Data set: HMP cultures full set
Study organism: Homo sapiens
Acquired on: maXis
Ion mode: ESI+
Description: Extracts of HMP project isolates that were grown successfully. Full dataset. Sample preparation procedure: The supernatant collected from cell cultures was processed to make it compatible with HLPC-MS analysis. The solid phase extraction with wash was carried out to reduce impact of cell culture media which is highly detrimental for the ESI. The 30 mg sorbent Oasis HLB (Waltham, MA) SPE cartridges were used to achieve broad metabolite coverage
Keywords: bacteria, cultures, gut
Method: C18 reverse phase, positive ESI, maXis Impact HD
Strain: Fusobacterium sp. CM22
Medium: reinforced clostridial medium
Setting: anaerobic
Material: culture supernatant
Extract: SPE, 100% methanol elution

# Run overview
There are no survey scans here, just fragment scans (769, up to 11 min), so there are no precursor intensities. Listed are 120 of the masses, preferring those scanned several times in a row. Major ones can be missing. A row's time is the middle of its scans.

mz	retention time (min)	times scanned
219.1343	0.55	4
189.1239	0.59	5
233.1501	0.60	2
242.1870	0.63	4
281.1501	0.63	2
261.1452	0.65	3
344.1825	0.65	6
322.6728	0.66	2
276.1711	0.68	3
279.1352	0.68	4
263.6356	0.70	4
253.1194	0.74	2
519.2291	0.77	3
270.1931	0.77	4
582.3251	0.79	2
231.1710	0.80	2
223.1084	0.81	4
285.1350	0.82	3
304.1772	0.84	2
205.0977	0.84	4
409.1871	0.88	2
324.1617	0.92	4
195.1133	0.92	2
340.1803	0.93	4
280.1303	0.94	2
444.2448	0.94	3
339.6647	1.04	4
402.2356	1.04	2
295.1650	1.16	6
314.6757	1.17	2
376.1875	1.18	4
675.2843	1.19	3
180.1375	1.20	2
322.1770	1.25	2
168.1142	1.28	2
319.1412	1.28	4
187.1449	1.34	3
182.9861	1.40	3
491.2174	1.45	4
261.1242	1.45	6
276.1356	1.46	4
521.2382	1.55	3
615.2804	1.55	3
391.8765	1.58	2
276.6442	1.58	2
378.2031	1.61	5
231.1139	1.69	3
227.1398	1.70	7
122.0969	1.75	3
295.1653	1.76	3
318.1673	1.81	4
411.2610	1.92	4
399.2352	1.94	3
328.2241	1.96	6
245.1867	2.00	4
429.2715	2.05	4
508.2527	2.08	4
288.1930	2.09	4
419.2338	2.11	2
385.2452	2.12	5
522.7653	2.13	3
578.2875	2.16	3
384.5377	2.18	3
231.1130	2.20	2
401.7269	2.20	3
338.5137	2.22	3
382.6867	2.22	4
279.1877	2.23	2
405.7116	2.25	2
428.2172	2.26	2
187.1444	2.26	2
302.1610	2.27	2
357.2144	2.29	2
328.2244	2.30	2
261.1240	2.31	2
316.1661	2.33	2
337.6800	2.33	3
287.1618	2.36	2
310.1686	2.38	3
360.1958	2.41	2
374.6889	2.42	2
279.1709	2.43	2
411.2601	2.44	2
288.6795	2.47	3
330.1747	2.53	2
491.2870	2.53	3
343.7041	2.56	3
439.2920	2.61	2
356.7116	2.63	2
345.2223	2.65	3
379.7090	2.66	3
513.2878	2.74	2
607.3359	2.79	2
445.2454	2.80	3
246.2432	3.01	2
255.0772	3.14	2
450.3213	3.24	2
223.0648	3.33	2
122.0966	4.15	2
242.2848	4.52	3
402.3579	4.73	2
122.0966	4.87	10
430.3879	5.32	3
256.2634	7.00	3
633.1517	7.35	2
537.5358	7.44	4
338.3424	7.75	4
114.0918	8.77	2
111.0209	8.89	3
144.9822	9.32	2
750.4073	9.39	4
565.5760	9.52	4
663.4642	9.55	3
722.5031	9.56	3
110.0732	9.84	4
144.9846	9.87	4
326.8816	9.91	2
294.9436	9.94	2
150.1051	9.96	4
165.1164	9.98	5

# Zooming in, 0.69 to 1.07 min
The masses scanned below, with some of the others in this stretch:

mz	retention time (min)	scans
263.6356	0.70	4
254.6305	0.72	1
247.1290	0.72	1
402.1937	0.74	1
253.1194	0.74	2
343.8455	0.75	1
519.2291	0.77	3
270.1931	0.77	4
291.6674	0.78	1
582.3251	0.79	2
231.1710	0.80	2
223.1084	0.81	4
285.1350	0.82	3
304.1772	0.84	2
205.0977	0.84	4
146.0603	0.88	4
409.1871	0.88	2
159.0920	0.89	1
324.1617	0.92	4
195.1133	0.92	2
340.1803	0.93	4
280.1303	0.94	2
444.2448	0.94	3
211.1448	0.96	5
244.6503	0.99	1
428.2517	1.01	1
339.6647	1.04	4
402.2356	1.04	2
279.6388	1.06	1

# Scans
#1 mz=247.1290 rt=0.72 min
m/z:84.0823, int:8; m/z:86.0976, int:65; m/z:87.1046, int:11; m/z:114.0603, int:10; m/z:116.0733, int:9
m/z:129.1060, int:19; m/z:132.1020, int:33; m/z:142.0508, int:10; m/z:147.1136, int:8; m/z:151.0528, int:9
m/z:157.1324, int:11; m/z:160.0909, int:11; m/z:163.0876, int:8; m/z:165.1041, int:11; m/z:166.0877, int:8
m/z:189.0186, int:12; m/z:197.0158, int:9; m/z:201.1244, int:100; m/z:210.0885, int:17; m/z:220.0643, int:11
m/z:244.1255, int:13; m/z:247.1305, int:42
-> Ion C10H19N2O5+, likely [M+H]+ of C10H18N2O5; structure open.
Structure candidates for C10H18N2O5 [M+H]+, most likely first:
Asp-Ile, CCC(C)C(NC(=O)C(N)CC(=O)O)C(=O)O: 0.14
beta-Aspartylleucine, CC(C)CC(NC(=O)CC(N)C(=O)O)C(=O)O: 0.06
aspartylleucine, CC(C)CC(NC(=O)C(N)CC(=O)O)C(=O)O: 0.06
beta-Asp-Ile, CCC(C)C(NC(=O)CC(N)C(=O)O)C(=O)O: 0.04
Leu-Asp, CC(C)CC(N)C(=O)NC(CC(=O)O)C(=O)O: 0.03
not listed: 0.67
Annotated peaks:
247.1305 C10H19N2O5+ precursor
201.1244 C9H17N2O3+
166.0877 C9H12NO2+
163.0876 C9H11N2O+
147.1136 C6H15N2O2+
142.0508 C6H8NO3+
132.1020 C6H14NO2+
86.0976 C5H12N+

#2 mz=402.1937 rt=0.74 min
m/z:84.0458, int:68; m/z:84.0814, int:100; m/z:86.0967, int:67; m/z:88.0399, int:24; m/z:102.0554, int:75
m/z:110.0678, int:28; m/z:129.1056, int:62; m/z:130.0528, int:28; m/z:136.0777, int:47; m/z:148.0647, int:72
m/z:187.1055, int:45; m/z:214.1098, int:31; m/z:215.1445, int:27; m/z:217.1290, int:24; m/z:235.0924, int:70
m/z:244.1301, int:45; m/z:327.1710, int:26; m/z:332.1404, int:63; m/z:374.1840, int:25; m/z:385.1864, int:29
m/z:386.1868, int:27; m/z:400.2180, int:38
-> Low-mass fragments fit 102.0554 C4H8NO2+, 88.0399 C3H6NO2+, 86.0967 C5H12N+, 84.0814 C5H10N+, 84.0458 C4H6NO+. No formula scored well. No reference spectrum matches.

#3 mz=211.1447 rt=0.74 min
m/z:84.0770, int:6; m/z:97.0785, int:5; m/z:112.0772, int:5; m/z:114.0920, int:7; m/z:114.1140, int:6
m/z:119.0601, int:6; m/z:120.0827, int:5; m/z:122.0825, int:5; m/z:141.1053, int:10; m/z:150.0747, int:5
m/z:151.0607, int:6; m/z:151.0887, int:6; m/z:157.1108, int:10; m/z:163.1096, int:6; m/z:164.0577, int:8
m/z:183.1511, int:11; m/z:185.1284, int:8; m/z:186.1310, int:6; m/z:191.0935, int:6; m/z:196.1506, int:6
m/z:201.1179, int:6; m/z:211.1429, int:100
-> Tentative composition C11H19N2O2+.

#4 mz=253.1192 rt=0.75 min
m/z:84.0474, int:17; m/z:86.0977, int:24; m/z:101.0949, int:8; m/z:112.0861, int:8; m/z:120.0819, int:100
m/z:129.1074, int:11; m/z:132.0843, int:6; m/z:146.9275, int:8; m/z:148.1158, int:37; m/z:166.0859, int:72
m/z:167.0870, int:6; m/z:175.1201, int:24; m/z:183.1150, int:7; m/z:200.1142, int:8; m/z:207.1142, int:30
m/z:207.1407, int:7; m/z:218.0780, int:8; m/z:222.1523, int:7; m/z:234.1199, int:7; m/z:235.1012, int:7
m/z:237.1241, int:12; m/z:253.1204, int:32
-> [M+H]+ of C12H16N2O4; a weak lead is Ser-phe, NC(CO)C(=O)NC(Cc1ccccc1)C(=O)O or something close to it.
Structure candidates for C12H16N2O4 [M+H]+, most likely first:
Ser-phe, NC(CO)C(=O)NC(Cc1ccccc1)C(=O)O: 0.15
not listed: 0.85
Annotated peaks:
253.1204 C12H17N2O4+ precursor
207.1142 C11H15N2O2+
166.0859 C9H12NO2+
120.0819 C8H10N+
86.0977 C5H12N+

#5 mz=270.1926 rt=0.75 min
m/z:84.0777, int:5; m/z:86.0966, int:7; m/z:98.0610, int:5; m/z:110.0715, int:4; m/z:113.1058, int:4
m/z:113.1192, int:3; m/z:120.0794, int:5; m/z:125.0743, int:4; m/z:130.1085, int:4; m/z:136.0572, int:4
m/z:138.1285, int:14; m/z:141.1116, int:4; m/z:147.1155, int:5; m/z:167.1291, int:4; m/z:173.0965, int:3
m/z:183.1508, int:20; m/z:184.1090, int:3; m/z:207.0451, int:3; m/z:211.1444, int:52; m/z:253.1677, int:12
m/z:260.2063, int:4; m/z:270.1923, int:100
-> Tentative composition C12H24N5O2+.
Structure candidates for C12H23N5O2 [M+H]+, most likely first:
cyclo(L-Leu-Arg), CC(C)CC1NC(=O)C(CCCNC(=N)N)NC1=O: 0.31
not listed: 0.69
Annotated peaks:
270.1923 C12H24N5O2+ precursor
253.1677 C12H21N4O2+
211.1444 C11H19N2O2+
184.1090 C8H14N3O2+
183.1508 C10H19N2O+
167.1291 C8H15N4+
138.1285 C9H16N+
110.0715 C5H8N3+
98.0610 C5H8NO+
86.0966 C5H12N+

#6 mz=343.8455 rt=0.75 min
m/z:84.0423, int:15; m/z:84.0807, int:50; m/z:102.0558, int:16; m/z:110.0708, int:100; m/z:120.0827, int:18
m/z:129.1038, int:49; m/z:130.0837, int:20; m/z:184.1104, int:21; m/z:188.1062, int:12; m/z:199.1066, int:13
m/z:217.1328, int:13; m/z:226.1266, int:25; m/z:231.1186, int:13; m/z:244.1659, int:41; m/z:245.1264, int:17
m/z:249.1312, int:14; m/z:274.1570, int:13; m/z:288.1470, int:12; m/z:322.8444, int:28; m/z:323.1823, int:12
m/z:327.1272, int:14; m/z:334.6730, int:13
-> Low-mass fragments fit 102.0558 C4H8NO2+, 84.0807 C5H10N+. No formula scored well. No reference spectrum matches.

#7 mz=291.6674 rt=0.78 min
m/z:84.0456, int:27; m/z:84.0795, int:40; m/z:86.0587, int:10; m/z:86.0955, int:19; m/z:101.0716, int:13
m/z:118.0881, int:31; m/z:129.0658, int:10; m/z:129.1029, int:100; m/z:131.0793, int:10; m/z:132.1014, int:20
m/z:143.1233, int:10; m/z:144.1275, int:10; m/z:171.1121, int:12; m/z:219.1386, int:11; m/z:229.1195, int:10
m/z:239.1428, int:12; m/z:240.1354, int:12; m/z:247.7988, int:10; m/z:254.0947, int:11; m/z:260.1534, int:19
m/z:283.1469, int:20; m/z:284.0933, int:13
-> Low-mass fragments fit 86.0955 C5H12N+, 84.0456 C4H6NO+. No formula scored well. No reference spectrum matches.

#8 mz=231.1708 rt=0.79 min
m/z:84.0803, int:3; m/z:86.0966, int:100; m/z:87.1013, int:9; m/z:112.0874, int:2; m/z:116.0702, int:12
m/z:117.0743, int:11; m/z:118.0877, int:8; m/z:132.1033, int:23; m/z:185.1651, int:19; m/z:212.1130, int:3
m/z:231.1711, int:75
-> Ion C11H23N2O3+, likely [M+H]+ of C11H22N2O3; structure open.
Annotated peaks:
231.1711 C11H23N2O3+ precursor
185.1651 C10H21N2O+
132.1033 C6H14NO2+
116.0702 C5H10NO2+
86.0966 C5H12N+

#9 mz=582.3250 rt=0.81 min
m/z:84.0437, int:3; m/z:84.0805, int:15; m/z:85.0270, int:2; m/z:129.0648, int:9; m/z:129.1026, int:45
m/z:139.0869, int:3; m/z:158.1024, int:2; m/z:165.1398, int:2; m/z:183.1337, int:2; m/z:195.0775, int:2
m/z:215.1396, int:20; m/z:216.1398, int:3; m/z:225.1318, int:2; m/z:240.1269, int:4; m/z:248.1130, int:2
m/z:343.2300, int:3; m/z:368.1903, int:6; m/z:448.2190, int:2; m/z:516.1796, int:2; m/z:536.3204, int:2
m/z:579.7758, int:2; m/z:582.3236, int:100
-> Ion C26H44N7O8+, likely [M+H]+ of C26H43N7O8; structure open. This scan alone may not settle the call.
Structure candidates for C26H43N7O8 [M+H]+, most likely first:
CC(C)C(NC(=O)C1CCCN1C(=O)C(CCCCN)NC(=O)C(CCC(N)=O)NC(=O)C1CCC(=O)N1)C(=O)O (in silico): 0.15
not listed: 0.85
Annotated peaks:
582.3236 C26H44N7O8+ precursor
368.1903 C11H26N7O7+
216.1398 C14H18NO+
215.1396 C10H19N2O3+
195.0775 C9H11N2O3+
165.1398 C10H17N2+
139.0869 C7H11N2O+
129.1026 C6H13N2O+
84.0805 C5H10N+
84.0437 C4H6NO+

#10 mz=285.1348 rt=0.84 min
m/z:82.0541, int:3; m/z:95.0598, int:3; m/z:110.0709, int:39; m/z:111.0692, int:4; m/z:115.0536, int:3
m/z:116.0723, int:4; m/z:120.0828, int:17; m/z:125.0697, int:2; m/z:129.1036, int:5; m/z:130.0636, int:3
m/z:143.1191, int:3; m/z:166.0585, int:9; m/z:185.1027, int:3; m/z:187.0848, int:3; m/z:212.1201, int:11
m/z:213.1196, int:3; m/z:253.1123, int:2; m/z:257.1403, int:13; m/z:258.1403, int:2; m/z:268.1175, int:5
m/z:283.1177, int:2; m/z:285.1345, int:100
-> [M+H]+ of C15H16N4O2; a weak lead is CYCLO(-HIS-PHE), O=C1NC(Cc2cnc[nH]2)C(=O)NC1Cc1ccccc1 or something close to it.
Annotated peaks:
285.1345 C15H17N4O2+ precursor
257.1403 C14H17N4O+
185.1027 C7H13N4O2+
115.0536 C9H7+
110.0709 C5H8N3+
95.0598 C5H7N2+

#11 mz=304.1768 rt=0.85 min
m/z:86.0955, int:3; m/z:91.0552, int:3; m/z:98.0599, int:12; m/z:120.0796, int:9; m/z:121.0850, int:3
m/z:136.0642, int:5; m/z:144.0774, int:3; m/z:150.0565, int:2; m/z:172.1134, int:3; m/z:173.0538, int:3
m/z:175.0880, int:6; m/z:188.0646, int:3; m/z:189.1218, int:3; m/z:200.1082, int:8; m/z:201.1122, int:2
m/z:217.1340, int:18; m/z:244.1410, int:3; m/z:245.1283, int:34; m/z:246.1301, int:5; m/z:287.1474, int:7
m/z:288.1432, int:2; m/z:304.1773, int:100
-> [M+H]+ of C15H21N5O2; probably N=C(N)NCCCC1NC(=O)C(Cc2ccccc2)NC1=O or a near isomer.
Annotated peaks:
304.1773 C15H22N5O2+ precursor
245.1283 C14H17N2O2+
217.1340 C13H17N2O+
200.1082 C13H14NO+
175.0880 C10H11N2O+
172.1134 C12H14N+
150.0565 C8H8NO2+
144.0774 C5H10N3O2+
136.0642 C7H8N2O+•
98.0599 C5H8NO+
91.0552 C7H7+
86.0955 C5H12N+

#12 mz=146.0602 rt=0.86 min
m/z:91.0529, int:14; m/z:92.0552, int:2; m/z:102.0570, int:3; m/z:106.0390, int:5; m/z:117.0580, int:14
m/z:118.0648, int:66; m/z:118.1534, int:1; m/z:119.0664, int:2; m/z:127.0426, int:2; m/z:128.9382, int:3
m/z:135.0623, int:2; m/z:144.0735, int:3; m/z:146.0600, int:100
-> Composition C9H8NO+; not identified further. This scan alone may not settle the call.
Annotated peaks:
146.0600 C9H8NO+ precursor
118.0648 C8H8N+
117.0580 C8H7N+•

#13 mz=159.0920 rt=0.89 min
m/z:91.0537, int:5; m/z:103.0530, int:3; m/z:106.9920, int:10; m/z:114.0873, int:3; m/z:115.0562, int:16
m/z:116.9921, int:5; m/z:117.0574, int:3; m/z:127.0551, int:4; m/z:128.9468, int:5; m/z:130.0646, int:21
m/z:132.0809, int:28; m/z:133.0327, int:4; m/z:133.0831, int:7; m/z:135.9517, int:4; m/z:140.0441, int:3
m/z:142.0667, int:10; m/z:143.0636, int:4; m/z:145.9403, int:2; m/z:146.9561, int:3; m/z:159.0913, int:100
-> Composition C10H11N2+; not identified further. This scan alone may not settle the call.

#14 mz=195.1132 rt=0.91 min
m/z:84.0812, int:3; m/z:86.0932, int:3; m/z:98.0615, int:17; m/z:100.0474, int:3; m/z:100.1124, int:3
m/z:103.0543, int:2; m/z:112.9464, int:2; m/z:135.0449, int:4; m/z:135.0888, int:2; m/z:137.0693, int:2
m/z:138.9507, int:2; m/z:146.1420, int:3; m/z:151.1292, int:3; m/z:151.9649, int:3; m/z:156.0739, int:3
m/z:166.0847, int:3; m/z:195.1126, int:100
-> Tentative composition C10H15N2O2+.

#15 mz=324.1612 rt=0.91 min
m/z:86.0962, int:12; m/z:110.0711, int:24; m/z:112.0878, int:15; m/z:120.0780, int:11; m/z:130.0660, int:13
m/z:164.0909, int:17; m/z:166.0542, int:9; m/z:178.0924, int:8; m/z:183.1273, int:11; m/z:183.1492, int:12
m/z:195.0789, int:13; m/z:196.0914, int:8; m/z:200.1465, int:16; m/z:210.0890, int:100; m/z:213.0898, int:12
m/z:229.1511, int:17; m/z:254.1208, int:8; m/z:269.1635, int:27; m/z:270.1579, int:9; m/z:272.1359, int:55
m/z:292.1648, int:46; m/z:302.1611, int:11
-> Tentative composition C20H22NO3+. This scan alone may not settle the call. Much of the strong signal is not assigned to this ion.

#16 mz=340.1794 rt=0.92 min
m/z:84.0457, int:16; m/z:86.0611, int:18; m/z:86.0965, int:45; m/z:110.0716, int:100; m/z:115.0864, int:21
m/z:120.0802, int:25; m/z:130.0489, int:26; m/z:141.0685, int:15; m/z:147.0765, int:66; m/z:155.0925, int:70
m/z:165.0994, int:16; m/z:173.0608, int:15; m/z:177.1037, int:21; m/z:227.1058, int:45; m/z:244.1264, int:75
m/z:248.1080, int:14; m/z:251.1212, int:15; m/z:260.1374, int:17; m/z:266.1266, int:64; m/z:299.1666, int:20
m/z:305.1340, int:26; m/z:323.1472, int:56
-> Low-mass fragments fit 115.0864 C5H11N2O+, 86.0965 C5H12N+, 86.0611 C4H8NO+, 84.0457 C4H6NO+. No formula scored well. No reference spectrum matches.

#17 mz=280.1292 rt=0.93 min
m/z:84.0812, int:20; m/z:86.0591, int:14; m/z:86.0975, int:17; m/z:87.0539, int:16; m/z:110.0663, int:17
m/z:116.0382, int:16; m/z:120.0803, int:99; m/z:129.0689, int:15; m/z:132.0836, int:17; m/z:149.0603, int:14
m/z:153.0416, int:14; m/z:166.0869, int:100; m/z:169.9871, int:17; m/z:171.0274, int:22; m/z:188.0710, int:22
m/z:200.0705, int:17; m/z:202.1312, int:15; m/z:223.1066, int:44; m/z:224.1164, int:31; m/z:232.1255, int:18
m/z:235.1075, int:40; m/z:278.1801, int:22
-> Ion C13H18N3O4+, likely [M+H]+ of C13H17N3O4; structure open. This scan alone may not settle the call.
Structure candidates for C13H17N3O4 [M+H]+, most likely first:
Gly-Gly-Phe, NCC(=O)NCC(=O)NC(Cc1ccccc1)C(=O)O: 0.11
asparaginyl-phenylalanine, NC(=O)CC(N)C(=O)NC(Cc1ccccc1)C(=O)O: 0.05
not listed: 0.84
Annotated peaks:
235.1075 C12H15N2O3+
224.1164 C11H16N2O3+•
223.1066 C11H15N2O3+
200.0705 C12H10NO2+
188.0710 C11H10NO2+
171.0274 C5H5N3O4+•
166.0869 C9H12NO2+
153.0416 C7H7NO3+•
149.0603 C9H9O2+
129.0689 C10H9+
120.0803 C8H10N+
116.0382 C7H4N2+•
86.0975 C5H12N+
86.0591 C4H8NO+
84.0812 C5H10N+

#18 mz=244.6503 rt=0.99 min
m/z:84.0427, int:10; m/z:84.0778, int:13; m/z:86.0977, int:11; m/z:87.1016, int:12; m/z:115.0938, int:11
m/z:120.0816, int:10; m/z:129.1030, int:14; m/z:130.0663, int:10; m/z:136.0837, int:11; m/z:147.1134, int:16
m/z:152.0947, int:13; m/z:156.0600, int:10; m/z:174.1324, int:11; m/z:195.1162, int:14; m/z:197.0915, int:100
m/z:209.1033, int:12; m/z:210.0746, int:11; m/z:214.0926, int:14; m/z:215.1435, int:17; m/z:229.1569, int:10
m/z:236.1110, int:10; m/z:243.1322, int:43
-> No formula scored well. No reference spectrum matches.

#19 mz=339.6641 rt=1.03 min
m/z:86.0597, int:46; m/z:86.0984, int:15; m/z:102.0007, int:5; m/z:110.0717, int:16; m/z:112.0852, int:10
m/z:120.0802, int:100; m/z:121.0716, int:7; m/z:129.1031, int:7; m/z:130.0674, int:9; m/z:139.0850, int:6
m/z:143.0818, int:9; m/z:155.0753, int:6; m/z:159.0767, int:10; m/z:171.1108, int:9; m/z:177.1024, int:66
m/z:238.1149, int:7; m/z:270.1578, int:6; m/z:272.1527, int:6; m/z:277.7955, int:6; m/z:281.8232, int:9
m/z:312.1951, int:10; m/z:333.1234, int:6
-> Low-mass fragments fit 129.1031 C6H13N2O+, 86.0597 C4H8NO+. No formula scored well. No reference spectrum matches.

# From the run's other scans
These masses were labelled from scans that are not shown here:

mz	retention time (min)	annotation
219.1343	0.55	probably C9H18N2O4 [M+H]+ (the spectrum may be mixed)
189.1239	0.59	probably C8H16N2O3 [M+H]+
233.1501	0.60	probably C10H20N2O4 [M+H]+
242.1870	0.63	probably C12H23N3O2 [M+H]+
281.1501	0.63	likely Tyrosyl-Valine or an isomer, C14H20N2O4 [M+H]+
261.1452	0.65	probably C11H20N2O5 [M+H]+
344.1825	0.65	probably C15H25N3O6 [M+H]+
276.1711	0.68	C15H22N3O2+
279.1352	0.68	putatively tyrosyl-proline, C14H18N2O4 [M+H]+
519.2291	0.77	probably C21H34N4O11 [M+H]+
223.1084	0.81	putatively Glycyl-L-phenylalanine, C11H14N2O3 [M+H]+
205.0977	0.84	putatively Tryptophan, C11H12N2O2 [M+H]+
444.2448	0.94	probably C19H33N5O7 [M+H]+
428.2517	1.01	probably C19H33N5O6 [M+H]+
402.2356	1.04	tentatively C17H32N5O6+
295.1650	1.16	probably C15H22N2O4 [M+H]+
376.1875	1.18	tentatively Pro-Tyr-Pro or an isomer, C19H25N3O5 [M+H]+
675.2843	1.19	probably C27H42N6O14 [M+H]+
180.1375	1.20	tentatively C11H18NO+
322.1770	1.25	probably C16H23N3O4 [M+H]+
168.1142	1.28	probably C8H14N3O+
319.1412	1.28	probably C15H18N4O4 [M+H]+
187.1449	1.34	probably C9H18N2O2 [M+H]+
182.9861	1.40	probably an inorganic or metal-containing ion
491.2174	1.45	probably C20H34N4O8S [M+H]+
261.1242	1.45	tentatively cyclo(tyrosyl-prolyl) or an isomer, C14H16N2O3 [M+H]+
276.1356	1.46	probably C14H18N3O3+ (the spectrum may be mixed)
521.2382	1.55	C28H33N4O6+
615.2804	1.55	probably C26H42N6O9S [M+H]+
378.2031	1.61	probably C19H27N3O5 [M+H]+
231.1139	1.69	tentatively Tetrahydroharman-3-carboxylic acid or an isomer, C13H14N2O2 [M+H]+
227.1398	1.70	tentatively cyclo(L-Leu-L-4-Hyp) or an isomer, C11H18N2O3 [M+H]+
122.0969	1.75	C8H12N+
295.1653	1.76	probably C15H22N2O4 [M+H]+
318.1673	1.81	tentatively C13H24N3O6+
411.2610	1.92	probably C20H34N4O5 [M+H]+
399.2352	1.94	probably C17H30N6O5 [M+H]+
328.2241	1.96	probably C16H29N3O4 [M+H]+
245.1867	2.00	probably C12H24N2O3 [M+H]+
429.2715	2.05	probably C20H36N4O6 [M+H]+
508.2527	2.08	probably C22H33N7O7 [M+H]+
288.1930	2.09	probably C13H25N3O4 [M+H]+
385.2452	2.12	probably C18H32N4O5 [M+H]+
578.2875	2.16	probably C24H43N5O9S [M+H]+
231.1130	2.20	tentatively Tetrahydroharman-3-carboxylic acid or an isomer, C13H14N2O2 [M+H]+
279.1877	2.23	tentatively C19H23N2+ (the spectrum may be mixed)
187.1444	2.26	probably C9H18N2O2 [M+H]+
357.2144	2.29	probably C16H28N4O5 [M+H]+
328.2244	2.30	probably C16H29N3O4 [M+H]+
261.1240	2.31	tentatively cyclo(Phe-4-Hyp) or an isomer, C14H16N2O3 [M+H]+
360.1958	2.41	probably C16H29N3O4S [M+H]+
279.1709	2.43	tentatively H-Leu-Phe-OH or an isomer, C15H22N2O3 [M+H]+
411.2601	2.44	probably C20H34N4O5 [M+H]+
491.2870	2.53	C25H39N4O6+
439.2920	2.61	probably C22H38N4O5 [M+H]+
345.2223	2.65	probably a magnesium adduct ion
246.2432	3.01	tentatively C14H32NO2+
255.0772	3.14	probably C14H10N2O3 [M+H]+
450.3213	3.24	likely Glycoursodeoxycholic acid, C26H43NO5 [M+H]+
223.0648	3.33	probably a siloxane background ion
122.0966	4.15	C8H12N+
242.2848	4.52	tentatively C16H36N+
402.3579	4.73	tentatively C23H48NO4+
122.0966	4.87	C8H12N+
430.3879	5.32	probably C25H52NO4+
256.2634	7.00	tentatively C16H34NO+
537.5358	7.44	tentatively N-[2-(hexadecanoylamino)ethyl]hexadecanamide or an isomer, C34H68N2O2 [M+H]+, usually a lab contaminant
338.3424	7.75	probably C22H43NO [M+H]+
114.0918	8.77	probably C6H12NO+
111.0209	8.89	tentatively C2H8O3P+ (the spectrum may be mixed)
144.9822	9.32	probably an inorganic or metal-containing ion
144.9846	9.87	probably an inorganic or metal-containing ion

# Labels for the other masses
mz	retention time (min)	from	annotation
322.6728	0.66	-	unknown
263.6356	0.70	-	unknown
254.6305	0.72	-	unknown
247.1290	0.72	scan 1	probably C10H18N2O5 [M+H]+
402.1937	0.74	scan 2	unknown
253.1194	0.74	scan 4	tentatively Ser-phe or an isomer, C12H16N2O4 [M+H]+
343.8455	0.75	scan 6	unknown
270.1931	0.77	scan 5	tentatively C12H24N5O2+
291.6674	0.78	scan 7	unknown
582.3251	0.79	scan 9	probably C26H43N7O8 [M+H]+
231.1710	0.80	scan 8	probably C11H22N2O3 [M+H]+
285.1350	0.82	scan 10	tentatively CYCLO(-HIS-PHE) or an isomer, C15H16N4O2 [M+H]+
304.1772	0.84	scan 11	likely N=C(N)NCCCC1NC(=O)C(Cc2ccccc2)NC1=O or an isomer, C15H21N5O2 [M+H]+
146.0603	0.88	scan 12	probably C9H8NO+
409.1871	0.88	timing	probably [2M+H]+ of the molecule that gives 205.0977 (putatively Tryptophan)
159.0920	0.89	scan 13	probably C10H11N2+
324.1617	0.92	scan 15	tentatively C20H22NO3+ (the spectrum may be mixed)
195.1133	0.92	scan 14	tentatively C10H15N2O2+
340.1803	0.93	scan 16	unknown
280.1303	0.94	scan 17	probably C13H17N3O4 [M+H]+
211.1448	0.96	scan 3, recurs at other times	tentatively C11H19N2O2+ (perhaps background, or a peak's tail)
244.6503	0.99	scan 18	unknown
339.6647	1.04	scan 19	unknown
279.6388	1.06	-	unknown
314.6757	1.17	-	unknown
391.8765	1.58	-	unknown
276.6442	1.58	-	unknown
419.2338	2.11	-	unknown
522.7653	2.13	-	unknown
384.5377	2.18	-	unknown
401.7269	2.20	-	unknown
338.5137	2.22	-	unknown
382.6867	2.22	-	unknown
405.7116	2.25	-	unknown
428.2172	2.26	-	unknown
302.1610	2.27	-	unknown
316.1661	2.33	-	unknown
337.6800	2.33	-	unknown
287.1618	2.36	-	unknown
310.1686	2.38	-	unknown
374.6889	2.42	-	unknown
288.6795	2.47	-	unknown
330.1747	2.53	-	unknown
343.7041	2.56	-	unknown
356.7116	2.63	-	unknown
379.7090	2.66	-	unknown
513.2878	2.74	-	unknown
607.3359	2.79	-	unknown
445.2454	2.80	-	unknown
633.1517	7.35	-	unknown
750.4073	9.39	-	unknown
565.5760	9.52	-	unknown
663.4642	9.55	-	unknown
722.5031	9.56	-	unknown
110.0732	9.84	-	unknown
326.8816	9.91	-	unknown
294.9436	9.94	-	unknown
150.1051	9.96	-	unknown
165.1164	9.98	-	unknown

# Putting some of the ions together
- At 0.84 min, 2 masses probably come from one molecule, putatively Tryptophan (C11H12N2O2): 205.0977 [M+H]+ and 409.1871 [2M+H]+.